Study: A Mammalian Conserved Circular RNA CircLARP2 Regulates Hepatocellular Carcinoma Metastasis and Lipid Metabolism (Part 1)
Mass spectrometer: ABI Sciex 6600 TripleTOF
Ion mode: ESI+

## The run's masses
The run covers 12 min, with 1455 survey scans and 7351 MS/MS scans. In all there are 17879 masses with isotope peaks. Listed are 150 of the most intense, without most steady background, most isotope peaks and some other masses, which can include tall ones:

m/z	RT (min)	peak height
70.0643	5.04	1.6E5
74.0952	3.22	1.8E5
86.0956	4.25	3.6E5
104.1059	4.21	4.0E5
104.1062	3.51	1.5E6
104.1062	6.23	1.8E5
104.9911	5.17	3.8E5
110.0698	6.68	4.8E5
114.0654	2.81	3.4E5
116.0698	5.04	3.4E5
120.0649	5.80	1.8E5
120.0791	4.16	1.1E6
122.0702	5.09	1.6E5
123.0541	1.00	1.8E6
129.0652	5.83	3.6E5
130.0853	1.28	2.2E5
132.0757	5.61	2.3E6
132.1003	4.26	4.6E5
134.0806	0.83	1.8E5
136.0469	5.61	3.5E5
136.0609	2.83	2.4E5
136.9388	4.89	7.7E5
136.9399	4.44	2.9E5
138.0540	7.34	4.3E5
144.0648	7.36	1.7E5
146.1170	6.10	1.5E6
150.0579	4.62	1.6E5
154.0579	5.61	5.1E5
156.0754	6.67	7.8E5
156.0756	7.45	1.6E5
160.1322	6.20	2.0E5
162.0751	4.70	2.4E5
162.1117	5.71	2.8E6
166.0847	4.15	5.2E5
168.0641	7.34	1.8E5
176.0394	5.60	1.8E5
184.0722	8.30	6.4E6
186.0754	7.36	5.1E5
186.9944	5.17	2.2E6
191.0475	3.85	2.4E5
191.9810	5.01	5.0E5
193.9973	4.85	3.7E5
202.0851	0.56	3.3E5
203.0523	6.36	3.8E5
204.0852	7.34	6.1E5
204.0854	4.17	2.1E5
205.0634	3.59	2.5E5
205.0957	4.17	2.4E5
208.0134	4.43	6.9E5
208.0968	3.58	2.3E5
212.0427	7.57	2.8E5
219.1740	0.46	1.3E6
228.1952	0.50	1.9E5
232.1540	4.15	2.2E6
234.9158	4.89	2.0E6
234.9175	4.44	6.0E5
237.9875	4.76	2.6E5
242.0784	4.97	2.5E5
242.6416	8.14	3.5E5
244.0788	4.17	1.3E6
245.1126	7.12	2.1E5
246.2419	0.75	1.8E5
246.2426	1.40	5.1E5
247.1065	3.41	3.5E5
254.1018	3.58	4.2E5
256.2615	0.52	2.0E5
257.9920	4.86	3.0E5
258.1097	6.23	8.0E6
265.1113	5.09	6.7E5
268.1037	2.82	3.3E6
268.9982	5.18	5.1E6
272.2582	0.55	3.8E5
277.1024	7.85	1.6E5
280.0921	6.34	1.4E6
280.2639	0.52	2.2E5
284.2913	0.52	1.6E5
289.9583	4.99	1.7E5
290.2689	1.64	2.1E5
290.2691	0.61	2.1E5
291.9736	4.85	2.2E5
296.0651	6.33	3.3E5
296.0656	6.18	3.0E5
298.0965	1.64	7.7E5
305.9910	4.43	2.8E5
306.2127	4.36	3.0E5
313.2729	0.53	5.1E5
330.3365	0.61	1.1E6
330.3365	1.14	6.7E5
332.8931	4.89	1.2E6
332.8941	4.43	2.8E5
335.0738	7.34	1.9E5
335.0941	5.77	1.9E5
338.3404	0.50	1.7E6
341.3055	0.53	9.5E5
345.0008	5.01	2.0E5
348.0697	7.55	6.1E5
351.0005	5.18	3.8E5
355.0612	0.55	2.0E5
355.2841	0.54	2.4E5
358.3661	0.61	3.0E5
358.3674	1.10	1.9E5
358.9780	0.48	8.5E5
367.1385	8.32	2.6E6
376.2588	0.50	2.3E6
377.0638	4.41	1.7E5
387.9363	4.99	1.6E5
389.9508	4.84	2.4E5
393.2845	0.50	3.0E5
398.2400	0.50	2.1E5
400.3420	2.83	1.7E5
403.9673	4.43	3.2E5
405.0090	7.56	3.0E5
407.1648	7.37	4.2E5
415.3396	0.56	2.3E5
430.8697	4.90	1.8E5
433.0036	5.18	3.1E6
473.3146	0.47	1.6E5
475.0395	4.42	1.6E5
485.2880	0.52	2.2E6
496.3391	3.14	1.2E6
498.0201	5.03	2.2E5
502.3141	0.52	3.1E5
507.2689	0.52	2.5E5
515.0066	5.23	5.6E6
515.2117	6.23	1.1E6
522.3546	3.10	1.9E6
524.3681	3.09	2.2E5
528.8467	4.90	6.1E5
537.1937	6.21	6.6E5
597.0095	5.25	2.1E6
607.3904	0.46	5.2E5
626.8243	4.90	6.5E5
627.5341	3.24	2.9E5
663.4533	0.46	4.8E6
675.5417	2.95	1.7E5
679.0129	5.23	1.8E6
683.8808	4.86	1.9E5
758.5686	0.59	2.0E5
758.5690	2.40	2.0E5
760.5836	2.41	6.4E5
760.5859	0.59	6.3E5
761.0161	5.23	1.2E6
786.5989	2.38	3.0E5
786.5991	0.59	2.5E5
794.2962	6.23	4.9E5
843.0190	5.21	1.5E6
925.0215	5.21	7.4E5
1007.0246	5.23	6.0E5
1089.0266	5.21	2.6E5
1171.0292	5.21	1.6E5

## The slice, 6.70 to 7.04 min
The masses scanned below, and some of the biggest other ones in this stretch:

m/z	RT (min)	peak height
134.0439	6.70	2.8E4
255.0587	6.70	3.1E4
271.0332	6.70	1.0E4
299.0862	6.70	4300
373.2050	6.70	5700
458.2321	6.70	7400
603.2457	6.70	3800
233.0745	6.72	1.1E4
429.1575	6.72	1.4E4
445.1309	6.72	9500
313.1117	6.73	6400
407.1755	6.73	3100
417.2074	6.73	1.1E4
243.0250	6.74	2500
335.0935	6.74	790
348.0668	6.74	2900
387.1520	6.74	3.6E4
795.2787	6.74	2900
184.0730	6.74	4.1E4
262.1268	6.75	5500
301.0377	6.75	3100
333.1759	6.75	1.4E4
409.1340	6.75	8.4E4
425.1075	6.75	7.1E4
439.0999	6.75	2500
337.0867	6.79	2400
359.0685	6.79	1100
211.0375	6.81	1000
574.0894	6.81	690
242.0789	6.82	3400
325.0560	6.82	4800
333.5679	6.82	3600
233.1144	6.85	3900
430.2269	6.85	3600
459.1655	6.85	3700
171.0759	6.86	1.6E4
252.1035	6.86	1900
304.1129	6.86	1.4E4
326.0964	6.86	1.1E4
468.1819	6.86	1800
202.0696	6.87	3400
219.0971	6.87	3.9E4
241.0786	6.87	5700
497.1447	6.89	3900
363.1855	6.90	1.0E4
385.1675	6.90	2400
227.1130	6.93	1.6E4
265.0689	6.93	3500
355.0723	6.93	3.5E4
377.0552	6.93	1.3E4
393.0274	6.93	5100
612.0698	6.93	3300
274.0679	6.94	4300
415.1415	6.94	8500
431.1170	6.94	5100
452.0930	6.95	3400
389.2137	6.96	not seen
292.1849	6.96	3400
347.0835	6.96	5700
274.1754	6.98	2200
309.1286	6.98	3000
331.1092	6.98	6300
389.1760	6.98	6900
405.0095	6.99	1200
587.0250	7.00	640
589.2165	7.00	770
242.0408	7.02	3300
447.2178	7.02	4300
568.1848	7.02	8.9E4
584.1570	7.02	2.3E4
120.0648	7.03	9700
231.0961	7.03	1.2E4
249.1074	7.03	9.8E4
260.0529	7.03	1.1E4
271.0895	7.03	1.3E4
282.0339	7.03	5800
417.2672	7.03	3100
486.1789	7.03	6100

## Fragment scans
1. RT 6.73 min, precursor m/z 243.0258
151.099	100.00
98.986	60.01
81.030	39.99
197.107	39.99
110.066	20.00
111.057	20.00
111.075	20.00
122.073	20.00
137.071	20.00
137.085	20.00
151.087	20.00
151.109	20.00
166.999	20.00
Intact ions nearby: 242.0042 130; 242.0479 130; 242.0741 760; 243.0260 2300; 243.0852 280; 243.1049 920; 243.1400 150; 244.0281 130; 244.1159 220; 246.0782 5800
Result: Tentative composition C6H12O8P+. Much of the strong signal is not assigned to this ion.

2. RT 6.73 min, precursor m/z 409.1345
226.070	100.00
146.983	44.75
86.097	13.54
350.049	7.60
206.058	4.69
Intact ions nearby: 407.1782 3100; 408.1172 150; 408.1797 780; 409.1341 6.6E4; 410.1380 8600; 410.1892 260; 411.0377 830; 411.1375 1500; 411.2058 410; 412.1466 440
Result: C13H27N2NaO9P+; most likely C13H27N2O9P as [M+Na]+. No structure assigned.
Chance of each structure for C13H27N2O9P [M+Na]+:
CC(=O)NC1C(OP(=O)([O-])OCC[N+](C)(C)C)OC(CO)C(O)C1O (in silico), p=15%
something else, p=85%

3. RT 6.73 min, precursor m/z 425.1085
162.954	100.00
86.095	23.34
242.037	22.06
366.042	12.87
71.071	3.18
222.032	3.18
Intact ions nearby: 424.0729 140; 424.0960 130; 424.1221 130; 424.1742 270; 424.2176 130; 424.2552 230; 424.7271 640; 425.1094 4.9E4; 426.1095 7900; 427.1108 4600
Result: Elutes with scan 2, and the two masses fit one molecule, C13H27N2O9P, as [M+Na]+ there and [M+K]+ here. That would make the ion C13H27KN2O9P+.

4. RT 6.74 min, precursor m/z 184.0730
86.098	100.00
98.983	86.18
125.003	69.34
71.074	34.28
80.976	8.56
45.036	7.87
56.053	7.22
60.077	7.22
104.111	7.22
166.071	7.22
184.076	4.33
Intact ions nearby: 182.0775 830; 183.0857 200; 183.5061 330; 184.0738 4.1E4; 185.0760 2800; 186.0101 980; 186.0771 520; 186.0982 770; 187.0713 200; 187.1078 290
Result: Composition C5H15NO4P+; not identified further. This scan alone may not settle the call. Much of the strong signal is not assigned to this ion.

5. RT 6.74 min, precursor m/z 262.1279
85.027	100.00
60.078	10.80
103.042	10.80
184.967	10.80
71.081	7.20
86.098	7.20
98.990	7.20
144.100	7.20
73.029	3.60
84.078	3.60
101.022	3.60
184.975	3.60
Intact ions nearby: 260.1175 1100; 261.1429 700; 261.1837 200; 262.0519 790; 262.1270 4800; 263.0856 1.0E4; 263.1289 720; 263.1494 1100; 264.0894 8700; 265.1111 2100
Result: Candidate ion formulas, none certain: C11H20NO6+ 0.46. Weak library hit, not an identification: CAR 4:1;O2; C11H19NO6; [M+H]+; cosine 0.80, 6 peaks.

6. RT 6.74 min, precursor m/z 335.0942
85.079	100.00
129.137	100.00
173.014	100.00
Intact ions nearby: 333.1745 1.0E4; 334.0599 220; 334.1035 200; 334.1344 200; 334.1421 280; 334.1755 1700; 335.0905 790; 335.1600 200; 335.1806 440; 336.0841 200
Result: Tentative composition C17H17ClFN2O2+.

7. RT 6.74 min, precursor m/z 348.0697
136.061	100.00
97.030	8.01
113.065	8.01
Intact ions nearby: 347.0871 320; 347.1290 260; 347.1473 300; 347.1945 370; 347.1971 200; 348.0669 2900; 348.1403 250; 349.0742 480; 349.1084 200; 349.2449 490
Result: Tentatively adenosine 5'-monophosphate, Nc1ncnc2c1ncn2C1OC(COP(=O)(O)O)C(O)C1O or a related isomer (C10H14N5O7P, [M+H]+).
Chance of each structure for C10H14N5O7P [M+H]+:
adenosine 5'-monophosphate, Nc1ncnc2c1ncn2C1OC(COP(=O)(O)O)C(O)C1O, p=48%
2'-Adenylic acid, Nc1ncnc2c1ncn2C1OC(CO)C(O)C1OP(=O)(O)O, p=7%
7-(5-O-phosphono-ribofuranosyl)-7H-purin-2-amine, N=c1nc2ncn(C3OC(COP(=O)(O)O)C(O)C3O)c2c[nH]1, p=3%
something else, p=42%

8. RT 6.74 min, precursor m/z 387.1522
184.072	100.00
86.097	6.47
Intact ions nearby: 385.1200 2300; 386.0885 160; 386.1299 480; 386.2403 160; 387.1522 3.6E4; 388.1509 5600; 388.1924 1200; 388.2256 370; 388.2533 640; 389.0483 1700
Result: Appears at about the same time as scan 2, and together they fit one molecule, C13H27N2O9P, as [M+Na]+ there and [M+H]+ here. So this ion is probably C13H28N2O9P+.
Chance of each structure for C13H27N2O9P [M+H]+:
CC(=O)NC1C(OP(=O)([O-])OCC[N+](C)(C)C)OC(CO)C(O)C1O (in silico), p=11%
something else, p=89%

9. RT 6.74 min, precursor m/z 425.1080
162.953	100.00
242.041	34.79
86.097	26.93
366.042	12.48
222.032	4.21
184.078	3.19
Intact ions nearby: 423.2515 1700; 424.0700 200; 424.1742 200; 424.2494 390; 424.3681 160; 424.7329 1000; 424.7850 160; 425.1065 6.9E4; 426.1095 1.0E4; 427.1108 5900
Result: Elutes with scan 2, and the two masses fit one molecule, C13H27N2O9P, as [M+Na]+ there and [M+K]+ here. That would make the ion C13H27KN2O9P+.

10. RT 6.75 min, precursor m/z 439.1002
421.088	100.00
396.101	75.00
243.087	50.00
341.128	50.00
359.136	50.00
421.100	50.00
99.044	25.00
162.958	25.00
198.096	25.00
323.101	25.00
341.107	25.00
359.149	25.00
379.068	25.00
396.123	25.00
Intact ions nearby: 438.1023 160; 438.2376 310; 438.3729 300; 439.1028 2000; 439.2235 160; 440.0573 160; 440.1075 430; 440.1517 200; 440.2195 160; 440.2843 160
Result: Neutral losses: H2O to 421.088, HPO3 to 359.136. Composition C17H20N4O8P+; not identified further.

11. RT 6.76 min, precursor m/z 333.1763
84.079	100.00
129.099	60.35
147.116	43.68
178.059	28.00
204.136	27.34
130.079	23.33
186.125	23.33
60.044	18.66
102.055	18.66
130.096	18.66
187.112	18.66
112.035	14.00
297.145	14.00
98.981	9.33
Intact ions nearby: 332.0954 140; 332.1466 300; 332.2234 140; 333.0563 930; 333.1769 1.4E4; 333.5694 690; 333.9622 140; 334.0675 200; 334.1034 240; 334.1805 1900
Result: Neutral losses: C8H13NO5 to 130.096. Small ions: 102.055 C4H8NO2+, 60.044 C2H6NO+. No confident formula. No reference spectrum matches.

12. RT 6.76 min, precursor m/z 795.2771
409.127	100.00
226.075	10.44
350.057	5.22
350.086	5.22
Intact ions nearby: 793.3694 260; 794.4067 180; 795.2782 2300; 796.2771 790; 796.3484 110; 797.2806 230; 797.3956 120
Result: Comes out with scan 2, and together they fit one molecule, C13H27N2O9P, as [M+Na]+ there and [2M+Na]+ here. The ion is then C26H54N4NaO18P2+.

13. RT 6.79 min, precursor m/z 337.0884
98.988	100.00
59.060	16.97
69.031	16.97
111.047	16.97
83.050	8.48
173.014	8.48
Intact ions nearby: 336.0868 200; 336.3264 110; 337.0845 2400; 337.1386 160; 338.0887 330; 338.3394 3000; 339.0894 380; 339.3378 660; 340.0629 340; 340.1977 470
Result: Small ions: 83.050 C5H7O+, 59.060 C2H7N2+. No confident formula. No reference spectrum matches.

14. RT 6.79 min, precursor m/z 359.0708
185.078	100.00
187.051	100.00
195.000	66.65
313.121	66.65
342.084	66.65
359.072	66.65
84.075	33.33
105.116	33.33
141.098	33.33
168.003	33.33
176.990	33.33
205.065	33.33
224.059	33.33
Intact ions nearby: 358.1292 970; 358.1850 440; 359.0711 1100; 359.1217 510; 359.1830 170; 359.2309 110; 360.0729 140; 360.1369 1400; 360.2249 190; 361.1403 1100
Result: Composition C9H21NaO11P+; not identified further. This ion alone may not settle the call.

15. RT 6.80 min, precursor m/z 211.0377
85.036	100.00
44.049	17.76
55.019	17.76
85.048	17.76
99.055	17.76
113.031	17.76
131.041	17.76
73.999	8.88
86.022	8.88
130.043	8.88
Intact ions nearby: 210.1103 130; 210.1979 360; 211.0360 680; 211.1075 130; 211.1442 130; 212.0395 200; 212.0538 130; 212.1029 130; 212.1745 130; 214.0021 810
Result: Small ions: 99.055 C4H7N2O+, 44.049 C2H6N+. No confident formula. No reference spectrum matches. The spectrum may be mixed.

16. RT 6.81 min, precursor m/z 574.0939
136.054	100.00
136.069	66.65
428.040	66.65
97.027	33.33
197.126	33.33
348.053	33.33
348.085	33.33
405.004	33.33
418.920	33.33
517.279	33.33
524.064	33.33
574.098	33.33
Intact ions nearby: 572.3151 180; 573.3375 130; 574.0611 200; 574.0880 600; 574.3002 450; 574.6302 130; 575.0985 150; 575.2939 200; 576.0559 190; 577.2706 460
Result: Composition C16H26N5O14P2+; not identified further. This scan alone may not settle the call.

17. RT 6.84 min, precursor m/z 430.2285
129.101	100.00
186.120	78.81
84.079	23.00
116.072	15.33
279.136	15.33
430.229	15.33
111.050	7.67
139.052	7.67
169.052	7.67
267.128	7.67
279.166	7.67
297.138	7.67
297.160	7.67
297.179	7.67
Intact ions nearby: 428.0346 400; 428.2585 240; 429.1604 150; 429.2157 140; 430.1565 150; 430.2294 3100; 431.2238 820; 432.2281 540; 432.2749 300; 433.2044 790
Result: C18H32N5O7+; most likely C18H31N5O7 as [M+H]+. No structure assigned.
Chance of each structure for C18H31N5O7 [M+H]+:
NCCCCC(NC(=O)CNC(=O)C(N)CCC(=O)O)C(=O)N1CCCC1C(=O)O (in silico), p=7%
NCCCCC(N)C(=O)NCC(=O)NC(CCC(=O)O)C(=O)N1CCCC1C(=O)O (in silico), p=3%
something else, p=90%

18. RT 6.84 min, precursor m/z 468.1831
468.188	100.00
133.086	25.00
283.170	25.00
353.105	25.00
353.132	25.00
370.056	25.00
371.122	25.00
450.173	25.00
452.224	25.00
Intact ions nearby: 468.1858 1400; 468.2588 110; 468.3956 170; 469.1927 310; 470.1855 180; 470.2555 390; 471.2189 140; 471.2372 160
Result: Elutes with scan 17, and the two masses fit one molecule, C18H31N5O7, as [M+H]+ there and [M+K]+ here. So this ion is probably C18H31KN5O7+.

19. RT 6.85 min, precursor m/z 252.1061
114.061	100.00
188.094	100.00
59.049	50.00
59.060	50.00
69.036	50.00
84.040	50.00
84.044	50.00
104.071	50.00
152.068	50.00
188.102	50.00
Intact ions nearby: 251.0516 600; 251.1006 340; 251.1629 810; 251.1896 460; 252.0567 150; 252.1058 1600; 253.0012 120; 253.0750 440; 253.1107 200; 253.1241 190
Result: Tentative composition C9H18NO7+. This scan alone may not settle the call. Much of the strong signal is not assigned to this ion.

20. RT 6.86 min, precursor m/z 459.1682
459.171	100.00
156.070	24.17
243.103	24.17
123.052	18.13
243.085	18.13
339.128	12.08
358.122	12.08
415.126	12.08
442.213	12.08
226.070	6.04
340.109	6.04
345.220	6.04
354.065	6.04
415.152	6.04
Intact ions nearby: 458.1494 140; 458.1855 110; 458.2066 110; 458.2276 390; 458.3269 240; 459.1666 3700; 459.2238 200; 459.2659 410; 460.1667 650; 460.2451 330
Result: Composition C16H28N4NaO10+; not identified further. Likely class: Carboxylic acids and derivatives. This ion alone may not settle the call.

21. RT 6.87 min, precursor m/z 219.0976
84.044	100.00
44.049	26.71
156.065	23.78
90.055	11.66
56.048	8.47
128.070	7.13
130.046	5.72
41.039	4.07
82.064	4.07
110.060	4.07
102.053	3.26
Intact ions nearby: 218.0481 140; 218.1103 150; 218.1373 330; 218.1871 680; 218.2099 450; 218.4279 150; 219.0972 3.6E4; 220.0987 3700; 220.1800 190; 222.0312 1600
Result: Fragment formulas: 84.044 C4H6NO+, 44.049 C2H6N+. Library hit: Gamma-Glutamylalanine; C8H14N2O5; [M+H]+; CC(NC(=O)CCC(N)C(=O)O)C(=O)O. Stereochemistry is not determined. Class: Organic acids and derivatives / Carboxylic acids and derivatives.

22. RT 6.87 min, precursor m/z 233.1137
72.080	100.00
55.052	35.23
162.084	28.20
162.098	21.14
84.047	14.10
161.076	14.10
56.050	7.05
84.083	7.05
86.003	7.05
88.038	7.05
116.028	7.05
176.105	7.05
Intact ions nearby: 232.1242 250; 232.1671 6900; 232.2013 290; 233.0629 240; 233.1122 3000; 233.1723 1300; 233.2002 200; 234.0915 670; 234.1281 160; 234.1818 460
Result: C9H17N2O5+; most likely C9H16N2O5 as [M+H]+. No structure assigned. Likely class: Carboxylic acids and derivatives.
Chance of each structure for C9H16N2O5 [M+H]+:
H-val-asp-oh, CC(C)C(N)C(=O)NC(CC(=O)O)C(=O)O, p=44%
something else, p=56%

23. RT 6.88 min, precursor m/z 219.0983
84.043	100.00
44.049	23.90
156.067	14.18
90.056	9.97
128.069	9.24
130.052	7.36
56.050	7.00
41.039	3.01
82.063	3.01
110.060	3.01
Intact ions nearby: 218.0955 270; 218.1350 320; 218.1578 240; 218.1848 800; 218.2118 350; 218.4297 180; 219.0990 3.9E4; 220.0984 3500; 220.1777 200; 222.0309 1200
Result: Putatively Gamma-Glutamylalanine (C8H14N2O5, [M+H]+): CC(NC(=O)CCC(N)C(=O)O)C(=O)O. Belongs to Organic acids and derivatives > Carboxylic acids and derivatives.

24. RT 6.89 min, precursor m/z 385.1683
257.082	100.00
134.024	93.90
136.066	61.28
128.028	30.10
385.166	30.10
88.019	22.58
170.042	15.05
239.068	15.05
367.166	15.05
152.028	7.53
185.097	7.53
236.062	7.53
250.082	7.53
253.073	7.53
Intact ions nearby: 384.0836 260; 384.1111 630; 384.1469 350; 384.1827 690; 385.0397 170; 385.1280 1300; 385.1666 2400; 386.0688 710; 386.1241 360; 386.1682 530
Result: Composition C14H26N4NaO7+; not identified further. This ion alone may not settle the call.

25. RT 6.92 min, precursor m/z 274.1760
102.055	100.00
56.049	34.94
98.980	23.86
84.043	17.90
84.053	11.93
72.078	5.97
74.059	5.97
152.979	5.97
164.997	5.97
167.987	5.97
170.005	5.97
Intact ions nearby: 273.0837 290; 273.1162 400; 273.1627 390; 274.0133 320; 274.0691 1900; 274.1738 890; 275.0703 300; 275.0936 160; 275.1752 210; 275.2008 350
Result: Small ions: 102.055 C4H8NO2+, 74.059 C3H8NO+, 56.049 C3H6N+. Candidate ion formulas, none certain: C12H24N3O4+ 0.17. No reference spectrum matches. The spectrum may be mixed.

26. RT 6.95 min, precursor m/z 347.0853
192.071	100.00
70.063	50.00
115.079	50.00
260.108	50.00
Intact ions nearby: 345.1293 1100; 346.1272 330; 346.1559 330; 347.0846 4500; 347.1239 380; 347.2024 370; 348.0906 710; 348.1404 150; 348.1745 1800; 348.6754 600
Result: Tentative composition C11H20KN2O8+. This ion alone may not settle the call.

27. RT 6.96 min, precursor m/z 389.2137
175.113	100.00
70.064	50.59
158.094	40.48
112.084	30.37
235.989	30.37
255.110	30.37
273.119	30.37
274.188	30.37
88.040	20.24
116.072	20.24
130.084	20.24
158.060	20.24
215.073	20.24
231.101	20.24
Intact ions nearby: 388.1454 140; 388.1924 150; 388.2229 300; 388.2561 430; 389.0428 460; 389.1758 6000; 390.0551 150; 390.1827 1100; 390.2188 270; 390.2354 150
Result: Small ions: 116.072 C5H10NO2+, 88.040 C3H6NO2+, 70.064 C4H8N+. No confident formula. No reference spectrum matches.

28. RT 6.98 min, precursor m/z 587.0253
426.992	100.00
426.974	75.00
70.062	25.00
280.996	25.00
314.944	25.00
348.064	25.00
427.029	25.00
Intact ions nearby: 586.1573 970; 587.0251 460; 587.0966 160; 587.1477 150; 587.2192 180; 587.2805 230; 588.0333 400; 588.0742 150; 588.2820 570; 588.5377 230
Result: No confident formula. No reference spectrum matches. The spectrum may be mixed.

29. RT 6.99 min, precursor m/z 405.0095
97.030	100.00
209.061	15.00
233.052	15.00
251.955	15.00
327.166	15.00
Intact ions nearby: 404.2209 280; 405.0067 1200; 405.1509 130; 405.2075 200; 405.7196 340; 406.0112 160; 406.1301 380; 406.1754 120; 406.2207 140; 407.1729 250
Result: Peaks explained: 251.955 C5H3NO9P+, 97.030 C5H5O2+. Tentatively Uridine 5'-diphosphate, O=c1ccn(C2OC(COP(=O)(O)OP(=O)(O)O)C(O)C2O)c(=O)[nH]1 (C9H14N2O12P2, [M+H]+). Likely class: Pyrimidine nucleotides.
Chance of each structure for C9H14N2O12P2 [M+H]+:
Uridine 5'-diphosphate, O=c1ccn(C2OC(COP(=O)(O)OP(=O)(O)O)C(O)C2O)c(=O)[nH]1, p=63%
O=c1ccn(C2OC(COP(=O)(O)O)C(OP(=O)(O)O)C2O)c(=O)[nH]1, p=4%
O=c1ccn(C2OC(CO)C(OP(=O)(O)OP(=O)(O)O)C2O)c(=O)[nH]1, p=3%
something else, p=30%

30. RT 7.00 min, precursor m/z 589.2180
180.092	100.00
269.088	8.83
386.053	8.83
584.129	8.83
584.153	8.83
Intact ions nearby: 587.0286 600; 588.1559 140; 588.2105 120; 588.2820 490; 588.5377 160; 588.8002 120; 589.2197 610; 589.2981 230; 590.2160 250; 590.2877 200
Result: Candidate ion formulas, none certain: C19H41O20+ 0.19. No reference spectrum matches. The spectrum may be mixed.

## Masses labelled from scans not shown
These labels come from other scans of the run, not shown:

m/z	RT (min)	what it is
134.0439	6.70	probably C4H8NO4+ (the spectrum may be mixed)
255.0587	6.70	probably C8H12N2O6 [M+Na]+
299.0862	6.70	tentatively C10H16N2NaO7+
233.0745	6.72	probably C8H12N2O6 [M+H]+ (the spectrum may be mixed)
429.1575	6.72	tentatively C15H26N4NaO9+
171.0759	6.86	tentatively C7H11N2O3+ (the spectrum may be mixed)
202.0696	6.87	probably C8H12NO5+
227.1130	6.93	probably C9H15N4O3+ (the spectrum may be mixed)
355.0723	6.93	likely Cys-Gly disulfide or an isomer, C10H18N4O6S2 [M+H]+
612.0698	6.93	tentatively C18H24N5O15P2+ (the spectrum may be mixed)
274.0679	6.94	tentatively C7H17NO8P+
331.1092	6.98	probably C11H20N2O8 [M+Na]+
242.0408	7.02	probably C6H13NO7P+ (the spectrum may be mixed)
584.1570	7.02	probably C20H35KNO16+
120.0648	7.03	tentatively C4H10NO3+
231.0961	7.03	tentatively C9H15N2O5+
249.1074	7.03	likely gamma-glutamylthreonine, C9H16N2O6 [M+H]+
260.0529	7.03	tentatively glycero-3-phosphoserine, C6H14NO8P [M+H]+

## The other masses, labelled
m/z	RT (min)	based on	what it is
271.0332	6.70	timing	probably [M+K]+ of the molecule that gives 255.0587 (C8H12N2O6)
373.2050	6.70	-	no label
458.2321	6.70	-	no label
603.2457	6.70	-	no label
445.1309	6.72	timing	probably [M+K]+ of the molecule that gives 429.1575 (tentatively C15H26N4O9)
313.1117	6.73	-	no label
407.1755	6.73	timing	probably [M+H]+ of the molecule that gives 429.1575 (tentatively C15H26N4O9)
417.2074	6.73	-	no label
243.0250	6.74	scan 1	tentatively C6H12O8P+ (the spectrum may be mixed)
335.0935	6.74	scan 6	tentatively C17H17ClFN2O2+
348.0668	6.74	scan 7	tentatively adenosine 5'-monophosphate or an isomer, C10H14N5O7P [M+H]+
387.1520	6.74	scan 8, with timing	probably [M+H]+ of the molecule that gives 409.1340 (C13H27N2O9P)
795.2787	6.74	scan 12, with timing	probably [2M+Na]+ of the molecule that gives 409.1340 (C13H27N2O9P)
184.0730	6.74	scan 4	probably C5H15NO4P+ (the spectrum may be mixed)
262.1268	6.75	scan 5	no label
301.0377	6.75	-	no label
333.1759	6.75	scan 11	no label
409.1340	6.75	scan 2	probably C13H27N2O9P [M+Na]+
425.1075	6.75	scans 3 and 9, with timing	probably [M+K]+ of the molecule that gives 409.1340 (C13H27N2O9P)
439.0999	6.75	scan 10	probably C17H20N4O8P+
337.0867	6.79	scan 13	no label
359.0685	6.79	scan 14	probably C9H21NaO11P+
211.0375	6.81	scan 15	no label
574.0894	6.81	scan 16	probably C16H26N5O14P2+
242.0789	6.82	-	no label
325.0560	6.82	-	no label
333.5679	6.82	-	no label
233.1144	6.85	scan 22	probably C9H16N2O5 [M+H]+
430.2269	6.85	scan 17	probably C18H31N5O7 [M+H]+
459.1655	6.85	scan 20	probably C16H28N4NaO10+
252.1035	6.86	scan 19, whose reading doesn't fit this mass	no label
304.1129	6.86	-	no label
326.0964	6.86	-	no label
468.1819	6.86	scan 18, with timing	probably [M+K]+ of the molecule that gives 430.2269 (C18H31N5O7)
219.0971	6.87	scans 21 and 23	putatively Gamma-Glutamylalanine, C8H14N2O5 [M+H]+
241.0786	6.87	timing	probably [M+Na]+ of the molecule that gives 219.0971 (putatively Gamma-Glutamylalanine)
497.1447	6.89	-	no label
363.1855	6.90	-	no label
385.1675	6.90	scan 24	probably C14H26N4NaO7+
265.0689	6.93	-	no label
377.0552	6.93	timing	probably [M+Na]+ of the molecule that gives 355.0723 (likely Cys-Gly disulfide or an isomer)
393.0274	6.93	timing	probably [M+K]+ of the molecule that gives 355.0723 (likely Cys-Gly disulfide or an isomer)
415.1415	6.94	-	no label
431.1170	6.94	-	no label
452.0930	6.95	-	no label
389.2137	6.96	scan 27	no label
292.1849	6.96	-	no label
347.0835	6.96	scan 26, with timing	probably [M+K]+ of the molecule that gives 331.1092 (C11H20N2O8)
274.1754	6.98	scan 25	no label
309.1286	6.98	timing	probably [M+H]+ of the molecule that gives 331.1092 (C11H20N2O8)
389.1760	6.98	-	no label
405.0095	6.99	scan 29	tentatively Uridine 5'-diphosphate, C9H14N2O12P2 [M+H]+
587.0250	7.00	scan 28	no label
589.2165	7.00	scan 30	no label
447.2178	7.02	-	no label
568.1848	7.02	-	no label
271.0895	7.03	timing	probably [M+Na]+ of the molecule that gives 249.1074 (likely gamma-glutamylthreonine)
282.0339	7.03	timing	probably [M+Na]+ of the molecule that gives 260.0529 (tentatively glycero-3-phosphoserine)
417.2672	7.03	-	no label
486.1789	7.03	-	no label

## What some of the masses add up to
- At 6.70 min, 2 masses probably come from one molecule, C8H12N2O6: 255.0587 [M+Na]+ and 271.0332 [M+K]+.
- At 6.72 min, 3 masses probably come from one molecule, C15H26N4O9: 429.1575 [M+Na]+, 407.1755 [M+H]+ and 445.1309 [M+K]+.
- At 6.75 min, 4 masses probably come from one molecule, C13H27N2O9P: 409.1340 [M+Na]+, 387.1520 [M+H]+, 425.1075 [M+K]+ and 795.2787 [2M+Na]+.
- At 6.85 min, 2 masses probably come from one molecule, C18H31N5O7: 430.2269 [M+H]+ and 468.1819 [M+K]+.
- At 6.87 min, 2 masses probably come from one molecule, putatively Gamma-Glutamylalanine (C8H14N2O5): 219.0971 [M+H]+ and 241.0786 [M+Na]+.
- At 6.93 min, 3 masses probably come from one molecule, likely Cys-Gly disulfide or an isomer (C10H18N4O6S2): 355.0723 [M+H]+, 377.0552 [M+Na]+ and 393.0274 [M+K]+.
- At 6.98 min, 3 masses probably come from one molecule, C11H20N2O8: 331.1092 [M+Na]+, 309.1286 [M+H]+ and 347.0835 [M+K]+.
- At 7.03 min, 2 masses probably come from one molecule, likely gamma-glutamylthreonine (C9H16N2O6): 249.1074 [M+H]+ and 271.0895 [M+Na]+.
- At 7.03 min, 2 masses probably come from one molecule, tentatively glycero-3-phosphoserine (C6H14NO8P): 260.0529 [M+H]+ and 282.0339 [M+Na]+.